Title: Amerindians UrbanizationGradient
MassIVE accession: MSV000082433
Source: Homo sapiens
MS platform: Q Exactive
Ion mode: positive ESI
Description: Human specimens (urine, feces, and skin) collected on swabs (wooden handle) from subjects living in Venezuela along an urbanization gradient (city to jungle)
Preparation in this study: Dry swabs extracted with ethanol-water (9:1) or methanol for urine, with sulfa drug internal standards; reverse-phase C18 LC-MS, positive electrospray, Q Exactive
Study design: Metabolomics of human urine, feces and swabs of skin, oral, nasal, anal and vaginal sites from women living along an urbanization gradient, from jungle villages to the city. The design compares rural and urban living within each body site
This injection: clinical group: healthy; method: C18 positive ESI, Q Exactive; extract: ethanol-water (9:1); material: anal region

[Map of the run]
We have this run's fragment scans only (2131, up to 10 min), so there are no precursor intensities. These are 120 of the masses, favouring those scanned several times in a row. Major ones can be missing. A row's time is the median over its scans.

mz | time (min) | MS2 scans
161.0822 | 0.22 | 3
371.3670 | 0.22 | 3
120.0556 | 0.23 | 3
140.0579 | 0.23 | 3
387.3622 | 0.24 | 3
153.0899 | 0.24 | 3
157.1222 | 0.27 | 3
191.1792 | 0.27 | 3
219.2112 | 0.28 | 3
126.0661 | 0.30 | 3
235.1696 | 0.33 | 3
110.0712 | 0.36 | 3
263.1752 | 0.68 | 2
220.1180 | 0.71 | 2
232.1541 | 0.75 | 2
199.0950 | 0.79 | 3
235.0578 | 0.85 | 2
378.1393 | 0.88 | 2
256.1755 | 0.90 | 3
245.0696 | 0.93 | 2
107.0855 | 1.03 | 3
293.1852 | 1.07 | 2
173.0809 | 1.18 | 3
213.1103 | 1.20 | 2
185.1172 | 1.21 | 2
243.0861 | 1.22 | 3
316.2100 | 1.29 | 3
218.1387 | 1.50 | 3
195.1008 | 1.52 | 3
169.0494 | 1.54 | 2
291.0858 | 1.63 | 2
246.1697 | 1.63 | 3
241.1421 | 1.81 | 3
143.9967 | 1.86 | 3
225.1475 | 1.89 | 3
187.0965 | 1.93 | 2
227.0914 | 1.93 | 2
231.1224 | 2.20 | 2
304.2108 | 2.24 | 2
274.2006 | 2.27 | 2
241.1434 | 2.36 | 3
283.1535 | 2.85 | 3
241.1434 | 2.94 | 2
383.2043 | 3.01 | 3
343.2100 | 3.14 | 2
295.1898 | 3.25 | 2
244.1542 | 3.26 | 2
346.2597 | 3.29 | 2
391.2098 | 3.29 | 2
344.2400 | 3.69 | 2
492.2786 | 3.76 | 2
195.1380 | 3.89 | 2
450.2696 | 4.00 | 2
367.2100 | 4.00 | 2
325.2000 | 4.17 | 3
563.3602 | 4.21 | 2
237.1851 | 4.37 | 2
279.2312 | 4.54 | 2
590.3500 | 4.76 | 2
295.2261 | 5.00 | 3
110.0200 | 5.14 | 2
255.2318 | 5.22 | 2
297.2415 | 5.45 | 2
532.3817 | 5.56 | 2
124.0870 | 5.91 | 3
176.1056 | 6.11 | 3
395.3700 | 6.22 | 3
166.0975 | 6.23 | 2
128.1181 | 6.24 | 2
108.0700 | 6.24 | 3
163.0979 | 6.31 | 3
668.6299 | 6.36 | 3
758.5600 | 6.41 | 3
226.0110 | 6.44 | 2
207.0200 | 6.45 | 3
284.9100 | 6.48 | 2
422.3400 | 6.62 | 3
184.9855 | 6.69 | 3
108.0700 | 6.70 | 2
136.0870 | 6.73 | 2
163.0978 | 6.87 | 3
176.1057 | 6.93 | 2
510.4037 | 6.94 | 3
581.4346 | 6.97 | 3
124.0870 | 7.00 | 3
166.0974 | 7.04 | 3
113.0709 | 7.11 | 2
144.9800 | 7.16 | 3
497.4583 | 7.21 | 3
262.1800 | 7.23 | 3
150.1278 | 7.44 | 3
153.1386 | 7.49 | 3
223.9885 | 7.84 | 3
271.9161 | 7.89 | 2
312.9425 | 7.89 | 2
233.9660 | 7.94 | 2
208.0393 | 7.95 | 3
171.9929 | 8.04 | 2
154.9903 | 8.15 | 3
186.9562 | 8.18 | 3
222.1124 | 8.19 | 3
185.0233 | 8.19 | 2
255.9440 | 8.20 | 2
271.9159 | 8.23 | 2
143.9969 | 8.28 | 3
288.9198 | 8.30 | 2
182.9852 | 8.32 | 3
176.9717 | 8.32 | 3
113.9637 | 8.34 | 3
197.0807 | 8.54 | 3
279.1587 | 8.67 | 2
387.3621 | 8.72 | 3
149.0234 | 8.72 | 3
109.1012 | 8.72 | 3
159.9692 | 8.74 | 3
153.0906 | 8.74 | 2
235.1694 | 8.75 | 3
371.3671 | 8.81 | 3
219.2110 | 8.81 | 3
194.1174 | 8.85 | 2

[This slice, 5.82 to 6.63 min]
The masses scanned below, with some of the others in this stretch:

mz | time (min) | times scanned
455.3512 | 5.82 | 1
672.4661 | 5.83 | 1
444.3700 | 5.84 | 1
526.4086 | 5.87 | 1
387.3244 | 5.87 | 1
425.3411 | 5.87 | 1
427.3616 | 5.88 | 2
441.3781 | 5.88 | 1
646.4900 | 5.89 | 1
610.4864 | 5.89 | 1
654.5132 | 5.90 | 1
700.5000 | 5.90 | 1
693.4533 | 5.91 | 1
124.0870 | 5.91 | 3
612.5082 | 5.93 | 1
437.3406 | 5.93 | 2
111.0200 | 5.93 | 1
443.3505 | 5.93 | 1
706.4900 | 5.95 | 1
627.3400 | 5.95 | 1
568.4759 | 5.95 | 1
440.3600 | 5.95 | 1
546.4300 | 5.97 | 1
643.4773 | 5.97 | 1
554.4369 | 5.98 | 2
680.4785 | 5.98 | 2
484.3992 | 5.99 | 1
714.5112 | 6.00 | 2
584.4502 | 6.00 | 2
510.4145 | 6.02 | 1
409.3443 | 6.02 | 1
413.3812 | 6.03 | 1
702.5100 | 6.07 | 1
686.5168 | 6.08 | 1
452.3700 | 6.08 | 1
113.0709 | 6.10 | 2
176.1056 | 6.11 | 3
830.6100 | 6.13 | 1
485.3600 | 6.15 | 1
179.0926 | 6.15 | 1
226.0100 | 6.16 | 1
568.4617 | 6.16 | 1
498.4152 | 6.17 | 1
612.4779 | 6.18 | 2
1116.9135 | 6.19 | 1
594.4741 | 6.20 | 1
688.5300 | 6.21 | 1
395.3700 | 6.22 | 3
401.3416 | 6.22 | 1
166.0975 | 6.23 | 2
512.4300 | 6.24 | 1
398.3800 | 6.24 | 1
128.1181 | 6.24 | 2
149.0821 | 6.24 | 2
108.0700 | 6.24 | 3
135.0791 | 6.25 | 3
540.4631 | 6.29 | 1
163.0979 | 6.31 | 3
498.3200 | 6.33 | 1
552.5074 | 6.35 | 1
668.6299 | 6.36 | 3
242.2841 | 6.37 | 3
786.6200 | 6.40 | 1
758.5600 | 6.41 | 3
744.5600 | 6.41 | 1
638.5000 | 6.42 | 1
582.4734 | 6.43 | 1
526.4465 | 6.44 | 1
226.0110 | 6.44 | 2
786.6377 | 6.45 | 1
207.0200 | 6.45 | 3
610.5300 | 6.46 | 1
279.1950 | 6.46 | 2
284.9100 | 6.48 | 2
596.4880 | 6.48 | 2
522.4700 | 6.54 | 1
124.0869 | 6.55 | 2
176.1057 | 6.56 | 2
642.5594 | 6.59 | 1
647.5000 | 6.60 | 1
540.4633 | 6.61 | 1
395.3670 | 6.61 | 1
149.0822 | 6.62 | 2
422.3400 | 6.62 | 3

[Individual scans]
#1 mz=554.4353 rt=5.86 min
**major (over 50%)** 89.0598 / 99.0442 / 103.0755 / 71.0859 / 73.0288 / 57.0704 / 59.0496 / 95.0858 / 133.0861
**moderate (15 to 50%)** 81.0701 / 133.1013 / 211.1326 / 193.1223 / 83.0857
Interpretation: Small ions: 103.0755 C5H11O2+, 99.0442 C5H7O2+, 95.0858 C7H11+, 89.0598 C4H9O2+, 83.0857 C6H11+, 81.0701 C6H9+, 73.0288 C3H5O2+, 71.0859 C5H11+, 59.0496 C3H7O+, 57.0704 C4H9+.

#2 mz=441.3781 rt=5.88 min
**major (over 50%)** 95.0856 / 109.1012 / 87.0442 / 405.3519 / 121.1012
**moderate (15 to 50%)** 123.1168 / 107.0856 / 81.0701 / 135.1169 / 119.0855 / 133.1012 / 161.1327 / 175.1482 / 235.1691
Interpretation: Small ions: 161.1327 C12H17+, 135.1169 C10H15+, 123.1168 C9H15+, 119.0855 C9H11+, 109.1012 C8H13+, 107.0856 C8H11+, 95.0856 C7H11+, 87.0442 C4H7O2+, 81.0701 C6H9+.

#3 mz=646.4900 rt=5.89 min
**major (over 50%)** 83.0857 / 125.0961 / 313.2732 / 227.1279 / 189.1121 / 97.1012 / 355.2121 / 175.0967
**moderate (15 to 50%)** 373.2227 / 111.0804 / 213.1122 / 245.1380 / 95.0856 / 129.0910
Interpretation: Best ion formula, uncertain: C35H68NO9+.
Peaks: 83.0857: C6H11+; 95.0856: C7H11+; 97.1012: C7H13+; 111.0804: C7H11O+; 129.0910: C7H13O2+; 175.0967: C8H15O4+; 189.1121: C9H17O4+; 213.1122: C11H17O4+; 227.1279: C12H19O4+; 245.1380: C12H21O5+; 313.2732: C19H37O3+; 355.2121: C19H31O6+; 373.2227: C19H33O7+

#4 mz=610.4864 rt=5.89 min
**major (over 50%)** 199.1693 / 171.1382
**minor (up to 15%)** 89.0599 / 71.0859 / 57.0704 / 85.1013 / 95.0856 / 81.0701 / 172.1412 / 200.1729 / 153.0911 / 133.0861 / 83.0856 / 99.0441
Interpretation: Best ion formula, uncertain: C32H68NO9+.
Peaks: 57.0704: C4H9+; 71.0859: C5H11+; 81.0701: C6H9+; 85.1013: C6H13+; 95.0856: C7H11+; 171.1382: C10H19O2+; 199.1693: C12H23O2+
Candidates for C32H64O9 [M+NH4]+, with the chance of each: CCCCCCCCCC(=O)OCCOCCOCCOCCOCCOCCOCCOCCCCCCCC: 0.29; CCCCCCCCCCOCCOCCOCCOCCOCCOCCOCCOC(=O)CCCCCCC: 0.18; none of these: 0.53

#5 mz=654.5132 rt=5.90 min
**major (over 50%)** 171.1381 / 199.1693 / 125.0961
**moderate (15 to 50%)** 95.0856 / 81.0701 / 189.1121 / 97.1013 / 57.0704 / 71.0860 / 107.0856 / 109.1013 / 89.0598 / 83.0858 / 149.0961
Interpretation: Best ion formula, uncertain: C34H72NO10+. A better scan would help confirm this.
Peaks: 57.0704: C4H9+; 71.0860: C5H11+; 81.0701: C6H9+; 83.0858: C6H11+; 95.0856: C7H11+; 97.1013: C7H13+; 107.0856: C8H11+; 109.1013: C8H13+; 149.0961: C10H13O+; 171.1381: C10H19O2+; 189.1121: C9H17O4+; 199.1693: C12H23O2+
Candidates for C34H68O10 [M+NH4]+, with the chance of each: CCCCCCCCCCCCCCCCCC(=O)OCCOCCOCCOCCOCCOCCOCCOCCO: 0.26; none of these: 0.74

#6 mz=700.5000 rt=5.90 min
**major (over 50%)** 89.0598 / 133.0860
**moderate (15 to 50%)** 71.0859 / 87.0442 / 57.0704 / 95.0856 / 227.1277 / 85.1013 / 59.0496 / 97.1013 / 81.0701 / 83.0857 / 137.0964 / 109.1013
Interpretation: Best ion formula, uncertain: C38H70NO10+.
Peaks: 57.0704: C4H9+; 59.0496: C3H7O+; 71.0859: C5H11+; 81.0701: C6H9+; 83.0857: C6H11+; 85.1013: C6H13+; 87.0442: C4H7O2+; 95.0856: C7H11+; 97.1013: C7H13+; 109.1013: C8H13+; 137.0964: C9H13O+; 227.1277: C12H19O4+

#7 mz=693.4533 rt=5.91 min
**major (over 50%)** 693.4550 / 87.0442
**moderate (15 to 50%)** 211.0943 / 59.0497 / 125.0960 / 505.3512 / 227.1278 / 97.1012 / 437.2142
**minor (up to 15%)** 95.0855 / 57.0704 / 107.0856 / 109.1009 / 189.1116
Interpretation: Best ion formula, uncertain: C37H66NaO10+.
Peaks: 57.0704: C4H9+; 59.0497: C3H7O+; 87.0442: C4H7O2+; 95.0855: C7H11+; 97.1012: C7H13+; 107.0856: C8H11+; 109.1009: C8H13+; 189.1116: C9H17O4+; 211.0943: C9H16NaO4+; 227.1278: C12H19O4+; 437.2142: C21H34NaO8+; 693.4550: C37H66NaO10+ precursor

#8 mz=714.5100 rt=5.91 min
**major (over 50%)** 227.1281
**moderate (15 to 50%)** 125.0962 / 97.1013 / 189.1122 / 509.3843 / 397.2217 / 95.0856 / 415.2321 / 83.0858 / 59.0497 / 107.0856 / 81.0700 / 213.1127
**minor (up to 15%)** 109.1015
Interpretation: Best ion formula, uncertain: C39H72NO10+.
Peaks: 59.0497: C3H7O+; 81.0700: C6H9+; 83.0858: C6H11+; 95.0856: C7H11+; 97.1013: C7H13+; 107.0856: C8H11+; 109.1015: C8H13+; 189.1122: C9H17O4+; 213.1127: C11H17O4+; 227.1281: C12H19O4+; 397.2217: C21H33O7+; 415.2321: C21H35O8+; 509.3843: C30H53O6+

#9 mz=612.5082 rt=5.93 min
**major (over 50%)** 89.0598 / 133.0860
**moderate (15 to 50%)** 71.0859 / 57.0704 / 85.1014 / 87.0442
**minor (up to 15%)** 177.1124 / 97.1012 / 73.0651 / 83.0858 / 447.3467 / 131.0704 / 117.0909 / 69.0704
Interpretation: C32H70NO9+; most likely C32H66O9 as [M+NH4]+. No structure assigned.
Peaks: 57.0704: C4H9+; 69.0704: C5H9+; 71.0859: C5H11+; 73.0651: C4H9O+; 83.0858: C6H11+; 85.1014: C6H13+; 87.0442: C4H7O2+; 97.1012: C7H13+; 117.0909: C6H13O2+; 131.0704: C6H11O3+
Candidates for C32H66O9 [M+NH4]+, with the chance of each: CCCCCCCCCCCCCCCCOCCOCCOCCOCCOCCOCCOCCOCCO: 0.47; none of these: 0.53

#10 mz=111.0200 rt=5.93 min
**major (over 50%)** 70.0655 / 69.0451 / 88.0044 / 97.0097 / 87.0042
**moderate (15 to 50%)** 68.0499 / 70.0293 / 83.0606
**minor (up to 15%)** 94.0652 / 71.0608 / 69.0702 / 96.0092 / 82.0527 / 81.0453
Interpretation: No annotation.

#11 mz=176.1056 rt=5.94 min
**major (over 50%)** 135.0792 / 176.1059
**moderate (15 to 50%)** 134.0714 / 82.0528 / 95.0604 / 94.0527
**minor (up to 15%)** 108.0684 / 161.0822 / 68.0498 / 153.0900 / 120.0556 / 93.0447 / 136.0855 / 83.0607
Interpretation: Small ions: 134.0714 C7H8N3+.

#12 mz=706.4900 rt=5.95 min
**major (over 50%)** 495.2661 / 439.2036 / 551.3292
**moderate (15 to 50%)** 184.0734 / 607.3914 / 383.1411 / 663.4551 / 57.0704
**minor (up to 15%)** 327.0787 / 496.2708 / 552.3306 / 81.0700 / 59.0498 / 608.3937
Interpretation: Small ions: 81.0700 C6H9+, 59.0498 C3H7O+, 57.0704 C4H9+. Candidate ion formulas, none certain: C37H74NO7P2+ 0.10.

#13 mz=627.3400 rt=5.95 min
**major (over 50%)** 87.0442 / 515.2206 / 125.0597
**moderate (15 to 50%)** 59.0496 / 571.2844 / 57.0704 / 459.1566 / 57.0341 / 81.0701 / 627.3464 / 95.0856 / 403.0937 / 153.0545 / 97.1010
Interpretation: Small ions: 97.1010 C7H13+, 95.0856 C7H11+, 87.0442 C4H7O2+, 81.0701 C6H9+, 59.0496 C3H7O+, 57.0704 C4H9+, 57.0341 C3H5O+.

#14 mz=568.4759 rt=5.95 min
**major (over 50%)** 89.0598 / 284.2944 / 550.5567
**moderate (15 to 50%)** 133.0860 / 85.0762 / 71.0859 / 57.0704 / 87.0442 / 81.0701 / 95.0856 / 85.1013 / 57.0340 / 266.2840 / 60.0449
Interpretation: Best ion formula, uncertain: C30H66NO8+. A better scan would help confirm this.
Peaks: 57.0340: C3H5O+; 57.0704: C4H9+; 71.0859: C5H11+; 81.0701: C6H9+; 85.1013: C6H13+; 87.0442: C4H7O2+; 95.0856: C7H11+; 266.2840: C18H36N+; 284.2944: C18H38NO+

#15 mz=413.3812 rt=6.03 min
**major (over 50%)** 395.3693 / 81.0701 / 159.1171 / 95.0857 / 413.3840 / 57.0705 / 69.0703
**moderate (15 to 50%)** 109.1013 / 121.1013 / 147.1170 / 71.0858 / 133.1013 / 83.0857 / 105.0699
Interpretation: Ion C26H53OS+; neutral C26H52OS, RDBE 1; structure open.
Peaks: 57.0705: C4H9+; 69.0703: C5H9+; 71.0858: C5H11+; 81.0701: C6H9+; 83.0857: C6H11+; 95.0857: C7H11+; 109.1013: C8H13+; 395.3693: C26H51S+ (H2O lost); 413.3840: C26H53OS+ precursor

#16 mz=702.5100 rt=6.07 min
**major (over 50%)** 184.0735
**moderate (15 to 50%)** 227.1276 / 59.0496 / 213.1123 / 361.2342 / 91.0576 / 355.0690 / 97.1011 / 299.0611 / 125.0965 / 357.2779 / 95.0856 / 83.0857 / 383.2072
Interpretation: phosphatidylcholine; PC 30:2; C38H72NO8P; [M+H]+.
Peaks: 59.0496: C3H7O+; 83.0857: C6H11+; 95.0856: C7H11+; 97.1011: C7H13+; 184.0735: C5H15NO4P+; 213.1123: C11H17O4+; 227.1276: C12H19O4+; 357.2779: C24H37O2+

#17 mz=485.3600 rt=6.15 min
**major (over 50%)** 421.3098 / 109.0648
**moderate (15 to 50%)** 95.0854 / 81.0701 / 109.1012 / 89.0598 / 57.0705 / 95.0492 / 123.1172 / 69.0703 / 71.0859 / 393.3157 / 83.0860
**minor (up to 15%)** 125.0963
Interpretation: The ion is C29H50NaO4+. This ion alone may not settle the call.
Peaks: 57.0705: C4H9+; 69.0703: C5H9+; 71.0859: C5H11+; 81.0701: C6H9+; 83.0860: C6H11+; 95.0492: C6H7O+; 95.0854: C7H11+; 109.0648: C7H9O+; 109.1012: C8H13+; 123.1172: C9H15+; 393.3157: C28H41O+

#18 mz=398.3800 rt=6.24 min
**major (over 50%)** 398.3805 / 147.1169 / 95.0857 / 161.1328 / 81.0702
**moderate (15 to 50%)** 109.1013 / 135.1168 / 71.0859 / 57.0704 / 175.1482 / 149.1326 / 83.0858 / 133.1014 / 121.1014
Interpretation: Best ion formula, uncertain: C28H48N+.
Peaks: 57.0704: C4H9+; 71.0859: C5H11+; 81.0702: C6H9+; 83.0858: C6H11+; 95.0857: C7H11+; 109.1013: C8H13+; 135.1168: C10H15+; 147.1169: C11H15+; 149.1326: C11H17+; 161.1328: C12H17+; 175.1482: C13H19+; 398.3805: C28H48N+ precursor

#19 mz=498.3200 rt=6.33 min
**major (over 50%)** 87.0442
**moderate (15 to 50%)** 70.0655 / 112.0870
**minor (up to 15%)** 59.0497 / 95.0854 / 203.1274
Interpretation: Small ions: 112.0870 C5H10N3+, 87.0442 C4H7O2+, 70.0655 C4H8N+, 59.0497 C3H7O+.

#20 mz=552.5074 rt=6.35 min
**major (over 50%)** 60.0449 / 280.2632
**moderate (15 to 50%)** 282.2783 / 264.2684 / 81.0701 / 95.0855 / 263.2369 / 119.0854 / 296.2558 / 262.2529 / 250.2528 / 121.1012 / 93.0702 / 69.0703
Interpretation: Small ions: 119.0854 C9H11+, 95.0855 C7H11+, 93.0702 C7H9+, 81.0701 C6H9+, 69.0703 C5H9+, 60.0449 C2H6NO+.

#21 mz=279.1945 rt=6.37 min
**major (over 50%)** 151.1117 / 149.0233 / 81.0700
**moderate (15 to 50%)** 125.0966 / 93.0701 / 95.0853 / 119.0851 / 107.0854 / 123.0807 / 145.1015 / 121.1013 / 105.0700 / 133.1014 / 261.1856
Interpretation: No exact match. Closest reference: FA 18:3;O ([M+H-H2O]+ 277.2162), shifted by +1.9793 (+O -CH2). (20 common, 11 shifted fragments) Ion formula C17H27O3+. The formula is firmer than the structure.
Peaks: 81.0700: C6H9+; 93.0701: C7H9+; 95.0853: C7H11+; 105.0700: C8H9+; 107.0854: C8H11+; 119.0851: C9H11+; 145.1015: C11H13+; 151.1117: C10H15O+; 261.1856: C17H25O2+ (H2O lost)

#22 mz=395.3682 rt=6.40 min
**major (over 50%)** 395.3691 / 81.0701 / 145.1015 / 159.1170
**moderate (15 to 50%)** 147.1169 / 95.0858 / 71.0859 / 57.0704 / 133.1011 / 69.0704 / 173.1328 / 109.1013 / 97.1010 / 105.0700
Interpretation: C29H47+; most likely C29H50O2 as [M+H-2H2O]+. No structure assigned.
Peaks: 57.0704: C4H9+; 69.0704: C5H9+; 71.0859: C5H11+; 81.0701: C6H9+; 95.0858: C7H11+; 97.1010: C7H13+; 105.0700: C8H9+; 109.1013: C8H13+; 145.1015: C11H13+; 147.1169: C11H15+; 159.1170: C12H15+; 173.1328: C13H17+; 395.3691: C29H47+ precursor

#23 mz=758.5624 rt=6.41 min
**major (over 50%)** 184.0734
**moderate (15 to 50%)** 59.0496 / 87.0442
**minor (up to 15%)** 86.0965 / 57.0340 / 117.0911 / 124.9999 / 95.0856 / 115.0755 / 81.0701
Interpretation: Small ions: 87.0442 C4H7O2+, 86.0965 C5H12N+, 59.0496 C3H7O+.

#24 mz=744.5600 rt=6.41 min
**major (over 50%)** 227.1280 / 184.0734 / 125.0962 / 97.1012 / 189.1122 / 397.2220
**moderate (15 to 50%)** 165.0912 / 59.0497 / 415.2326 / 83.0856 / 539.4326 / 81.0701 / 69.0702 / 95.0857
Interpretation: Small ions: 97.1012 C7H13+, 95.0857 C7H11+, 83.0856 C6H11+, 81.0701 C6H9+, 69.0702 C5H9+, 59.0497 C3H7O+.

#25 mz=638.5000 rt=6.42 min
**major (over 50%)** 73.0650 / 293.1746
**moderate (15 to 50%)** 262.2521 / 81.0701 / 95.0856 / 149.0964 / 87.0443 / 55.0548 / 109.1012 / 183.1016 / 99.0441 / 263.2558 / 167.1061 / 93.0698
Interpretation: Best ion formula, uncertain: C37H68NO7+.
Peaks: 55.0548: C4H7+; 73.0650: C4H9O+; 81.0701: C6H9+; 87.0443: C4H7O2+; 93.0698: C7H9+; 95.0856: C7H11+; 99.0441: C5H7O2+; 109.1012: C8H13+; 149.0964: C10H13O+; 167.1061: C10H15O2+; 183.1016: C10H15O3+; 262.2521: C18H32N+; 293.1746: C17H25O4+

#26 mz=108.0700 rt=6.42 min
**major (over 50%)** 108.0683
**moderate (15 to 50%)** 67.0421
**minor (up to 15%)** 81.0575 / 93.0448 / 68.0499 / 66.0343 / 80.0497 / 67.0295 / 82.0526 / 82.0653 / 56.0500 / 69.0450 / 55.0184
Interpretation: Small ions: 93.0448 C5H5N2+, 80.0497 C5H6N+, 68.0499 C4H6N+, 67.0295 C3H3N2+, 66.0343 C4H4N+.

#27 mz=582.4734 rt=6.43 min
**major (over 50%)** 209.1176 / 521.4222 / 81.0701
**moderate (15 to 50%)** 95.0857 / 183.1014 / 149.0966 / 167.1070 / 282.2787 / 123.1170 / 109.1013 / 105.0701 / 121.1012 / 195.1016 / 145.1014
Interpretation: Candidate ion formulas, none certain: C34H64NO6+ 0.85. If right, neutral C34H60O6, [M+NH4]+. If C34H64NO6+: peaks explained: 521.4222 C32H57O5+, 282.2787 C18H36NO+, 209.1176 C12H17O3+, 195.1016 C11H15O3+, 183.1014 C10H15O3+, 167.1070 C10H15O2+, 149.0966 C10H13O+, 145.1014 C11H13+, 123.1170 C9H15+, 109.1013 C8H13+, 105.0701 C8H9+, 95.0857 C7H11+, 81.0701 C6H9+.

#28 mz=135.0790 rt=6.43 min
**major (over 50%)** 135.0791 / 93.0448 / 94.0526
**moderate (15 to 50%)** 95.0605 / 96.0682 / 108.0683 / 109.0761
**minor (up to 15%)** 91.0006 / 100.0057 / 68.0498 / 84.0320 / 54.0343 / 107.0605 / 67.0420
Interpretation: Precursor loses HCN to 108.0683. Small ions: 107.0605 C6H7N2+, 95.0605 C5H7N2+, 93.0448 C5H5N2+, 68.0498 C4H6N+.

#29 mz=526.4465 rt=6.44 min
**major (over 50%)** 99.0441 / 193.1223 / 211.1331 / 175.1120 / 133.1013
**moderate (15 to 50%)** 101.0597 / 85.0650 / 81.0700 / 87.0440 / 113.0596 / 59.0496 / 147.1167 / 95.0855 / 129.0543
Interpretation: Formula only (level 4): ion C31H60NO5+; adduct uncertain.
Peaks: 59.0496: C3H7O+; 81.0700: C6H9+; 85.0650: C5H9O+; 87.0440: C4H7O2+; 95.0855: C7H11+; 99.0441: C5H7O2+; 101.0597: C5H9O2+; 113.0596: C6H9O2+; 129.0543: C6H9O3+; 147.1167: C11H15+; 175.1120: C12H15O+; 193.1223: C12H17O2+; 211.1331: C12H19O3+

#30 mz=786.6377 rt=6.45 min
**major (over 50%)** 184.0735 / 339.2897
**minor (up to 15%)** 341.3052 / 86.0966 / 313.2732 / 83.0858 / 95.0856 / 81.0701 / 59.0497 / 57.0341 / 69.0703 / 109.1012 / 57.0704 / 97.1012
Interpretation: The ion is C45H89NO7P+.
Peaks: 57.0341: C3H5O+; 57.0704: C4H9+; 59.0497: C3H7O+; 69.0703: C5H9+; 81.0701: C6H9+; 83.0858: C6H11+; 86.0966: C5H12N+; 95.0856: C7H11+; 97.1012: C7H13+; 109.1012: C8H13+; 184.0735: C5H15NO4P+; 313.2732: C19H37O3+; 339.2897: C21H39O3+; 341.3052: C21H41O3+

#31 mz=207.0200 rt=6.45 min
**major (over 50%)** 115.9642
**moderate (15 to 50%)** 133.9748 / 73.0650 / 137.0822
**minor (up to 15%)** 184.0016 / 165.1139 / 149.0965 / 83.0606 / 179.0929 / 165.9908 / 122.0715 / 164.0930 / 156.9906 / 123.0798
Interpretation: Not annotated.

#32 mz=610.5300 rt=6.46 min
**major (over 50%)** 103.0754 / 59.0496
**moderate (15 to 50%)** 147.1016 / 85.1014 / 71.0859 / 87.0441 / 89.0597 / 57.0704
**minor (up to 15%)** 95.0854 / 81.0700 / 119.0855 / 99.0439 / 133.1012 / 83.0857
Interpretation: Small ions: 119.0855 C9H11+, 103.0754 C5H11O2+, 95.0854 C7H11+, 89.0597 C4H9O2+, 87.0441 C4H7O2+, 85.1014 C6H13+, 83.0857 C6H11+, 81.0700 C6H9+, 71.0859 C5H11+, 59.0496 C3H7O+, 57.0704 C4H9+. Candidate ion formulas, none certain: C37H73NO3P+ 0.10.

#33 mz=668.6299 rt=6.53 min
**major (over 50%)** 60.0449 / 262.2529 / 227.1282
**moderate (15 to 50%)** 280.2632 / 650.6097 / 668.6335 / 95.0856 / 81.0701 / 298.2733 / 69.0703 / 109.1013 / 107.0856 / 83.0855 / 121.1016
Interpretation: Small ions: 109.1013 C8H13+, 107.0856 C8H11+, 95.0856 C7H11+, 83.0855 C6H11+, 81.0701 C6H9+, 69.0703 C5H9+, 60.0449 C2H6NO+. Candidate ion formulas, none certain: C40H82N3O4+ 0.08.

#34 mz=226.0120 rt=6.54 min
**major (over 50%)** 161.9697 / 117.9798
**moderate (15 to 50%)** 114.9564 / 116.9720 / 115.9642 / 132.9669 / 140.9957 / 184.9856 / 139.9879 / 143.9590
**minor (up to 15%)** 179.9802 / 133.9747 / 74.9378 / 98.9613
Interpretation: Reads as inorganic or metal-containing ion.

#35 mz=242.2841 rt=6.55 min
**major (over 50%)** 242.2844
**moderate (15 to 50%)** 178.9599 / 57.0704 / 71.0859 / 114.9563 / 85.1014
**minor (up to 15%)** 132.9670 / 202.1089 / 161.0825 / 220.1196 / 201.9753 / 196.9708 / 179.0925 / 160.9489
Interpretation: The ion is C16H36N+.

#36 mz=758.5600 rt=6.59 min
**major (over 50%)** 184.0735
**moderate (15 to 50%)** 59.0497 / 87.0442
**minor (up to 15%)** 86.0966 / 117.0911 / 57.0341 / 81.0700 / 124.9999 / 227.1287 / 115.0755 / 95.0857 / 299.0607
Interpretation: Small ions: 117.0911 C6H13O2+, 87.0442 C4H7O2+, 86.0966 C5H12N+, 59.0497 C3H7O+.

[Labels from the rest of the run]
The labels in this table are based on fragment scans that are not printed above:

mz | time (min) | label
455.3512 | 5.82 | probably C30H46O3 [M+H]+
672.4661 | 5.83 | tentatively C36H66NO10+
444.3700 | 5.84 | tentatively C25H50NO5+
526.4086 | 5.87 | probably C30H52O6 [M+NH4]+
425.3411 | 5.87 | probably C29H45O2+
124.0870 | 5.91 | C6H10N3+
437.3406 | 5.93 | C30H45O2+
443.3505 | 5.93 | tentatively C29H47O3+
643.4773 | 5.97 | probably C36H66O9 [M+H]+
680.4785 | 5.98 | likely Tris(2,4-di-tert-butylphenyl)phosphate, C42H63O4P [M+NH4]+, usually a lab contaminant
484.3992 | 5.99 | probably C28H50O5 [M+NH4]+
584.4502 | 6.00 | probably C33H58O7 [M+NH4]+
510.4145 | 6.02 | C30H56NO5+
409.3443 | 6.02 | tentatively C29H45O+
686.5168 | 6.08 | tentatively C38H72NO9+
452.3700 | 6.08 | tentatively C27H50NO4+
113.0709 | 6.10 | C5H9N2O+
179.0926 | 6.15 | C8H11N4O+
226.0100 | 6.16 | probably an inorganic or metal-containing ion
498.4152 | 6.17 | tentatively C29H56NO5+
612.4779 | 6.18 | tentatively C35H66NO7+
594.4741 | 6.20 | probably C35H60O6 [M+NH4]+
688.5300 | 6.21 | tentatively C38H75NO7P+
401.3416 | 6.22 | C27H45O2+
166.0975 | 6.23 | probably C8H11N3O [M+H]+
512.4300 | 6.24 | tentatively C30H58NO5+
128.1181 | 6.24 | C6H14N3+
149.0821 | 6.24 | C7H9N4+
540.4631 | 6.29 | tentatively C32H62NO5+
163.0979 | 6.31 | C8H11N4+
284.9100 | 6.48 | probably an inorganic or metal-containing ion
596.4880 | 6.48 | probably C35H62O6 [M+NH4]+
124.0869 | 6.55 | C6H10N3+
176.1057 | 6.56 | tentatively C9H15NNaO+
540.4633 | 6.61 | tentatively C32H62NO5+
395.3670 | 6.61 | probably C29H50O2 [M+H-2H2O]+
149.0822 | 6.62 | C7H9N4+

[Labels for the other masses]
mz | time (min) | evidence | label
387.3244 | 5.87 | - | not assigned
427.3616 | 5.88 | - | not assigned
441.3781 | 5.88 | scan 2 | not assigned
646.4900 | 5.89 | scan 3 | tentatively C35H68NO9+
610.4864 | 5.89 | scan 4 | tentatively C32H68NO9+
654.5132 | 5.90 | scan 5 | tentatively C34H72NO10+
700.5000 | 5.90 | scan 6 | tentatively C38H70NO10+
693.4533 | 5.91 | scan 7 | tentatively C37H66NaO10+
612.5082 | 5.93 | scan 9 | probably C32H66O9 [M+NH4]+
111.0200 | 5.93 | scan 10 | not assigned
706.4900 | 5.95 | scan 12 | not assigned
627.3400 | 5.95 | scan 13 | not assigned
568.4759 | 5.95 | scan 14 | tentatively C30H66NO8+
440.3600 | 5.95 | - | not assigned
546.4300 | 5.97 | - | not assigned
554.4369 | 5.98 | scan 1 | not assigned
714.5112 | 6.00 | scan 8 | tentatively C39H72NO10+
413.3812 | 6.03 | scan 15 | C26H53OS+
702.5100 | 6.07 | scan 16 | PC 30:2, C38H72NO8P [M+H]+
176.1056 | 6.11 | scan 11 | not assigned
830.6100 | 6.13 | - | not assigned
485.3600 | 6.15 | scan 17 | probably C29H50NaO4+
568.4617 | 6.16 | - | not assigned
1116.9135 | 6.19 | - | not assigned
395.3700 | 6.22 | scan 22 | probably C29H50O2 [M+H-2H2O]+
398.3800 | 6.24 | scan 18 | tentatively C28H48N+
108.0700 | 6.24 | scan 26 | not assigned
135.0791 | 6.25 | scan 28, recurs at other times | not assigned (perhaps background, or a peak's tail)
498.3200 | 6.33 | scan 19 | not assigned
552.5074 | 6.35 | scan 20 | not assigned
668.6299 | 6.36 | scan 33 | not assigned
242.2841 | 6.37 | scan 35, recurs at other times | probably C16H36N+ (perhaps background, or a peak's tail)
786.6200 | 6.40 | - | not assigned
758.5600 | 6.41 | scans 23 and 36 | not assigned
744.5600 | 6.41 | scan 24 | not assigned
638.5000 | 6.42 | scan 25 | tentatively C37H68NO7+
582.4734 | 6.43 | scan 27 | not assigned
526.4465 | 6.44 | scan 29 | C31H60NO5+
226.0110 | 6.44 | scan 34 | probably an inorganic or metal-containing ion
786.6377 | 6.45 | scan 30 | C45H89NO7P+
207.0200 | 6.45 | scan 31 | not assigned
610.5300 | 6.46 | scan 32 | not assigned
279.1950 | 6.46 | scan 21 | C17H27O3+
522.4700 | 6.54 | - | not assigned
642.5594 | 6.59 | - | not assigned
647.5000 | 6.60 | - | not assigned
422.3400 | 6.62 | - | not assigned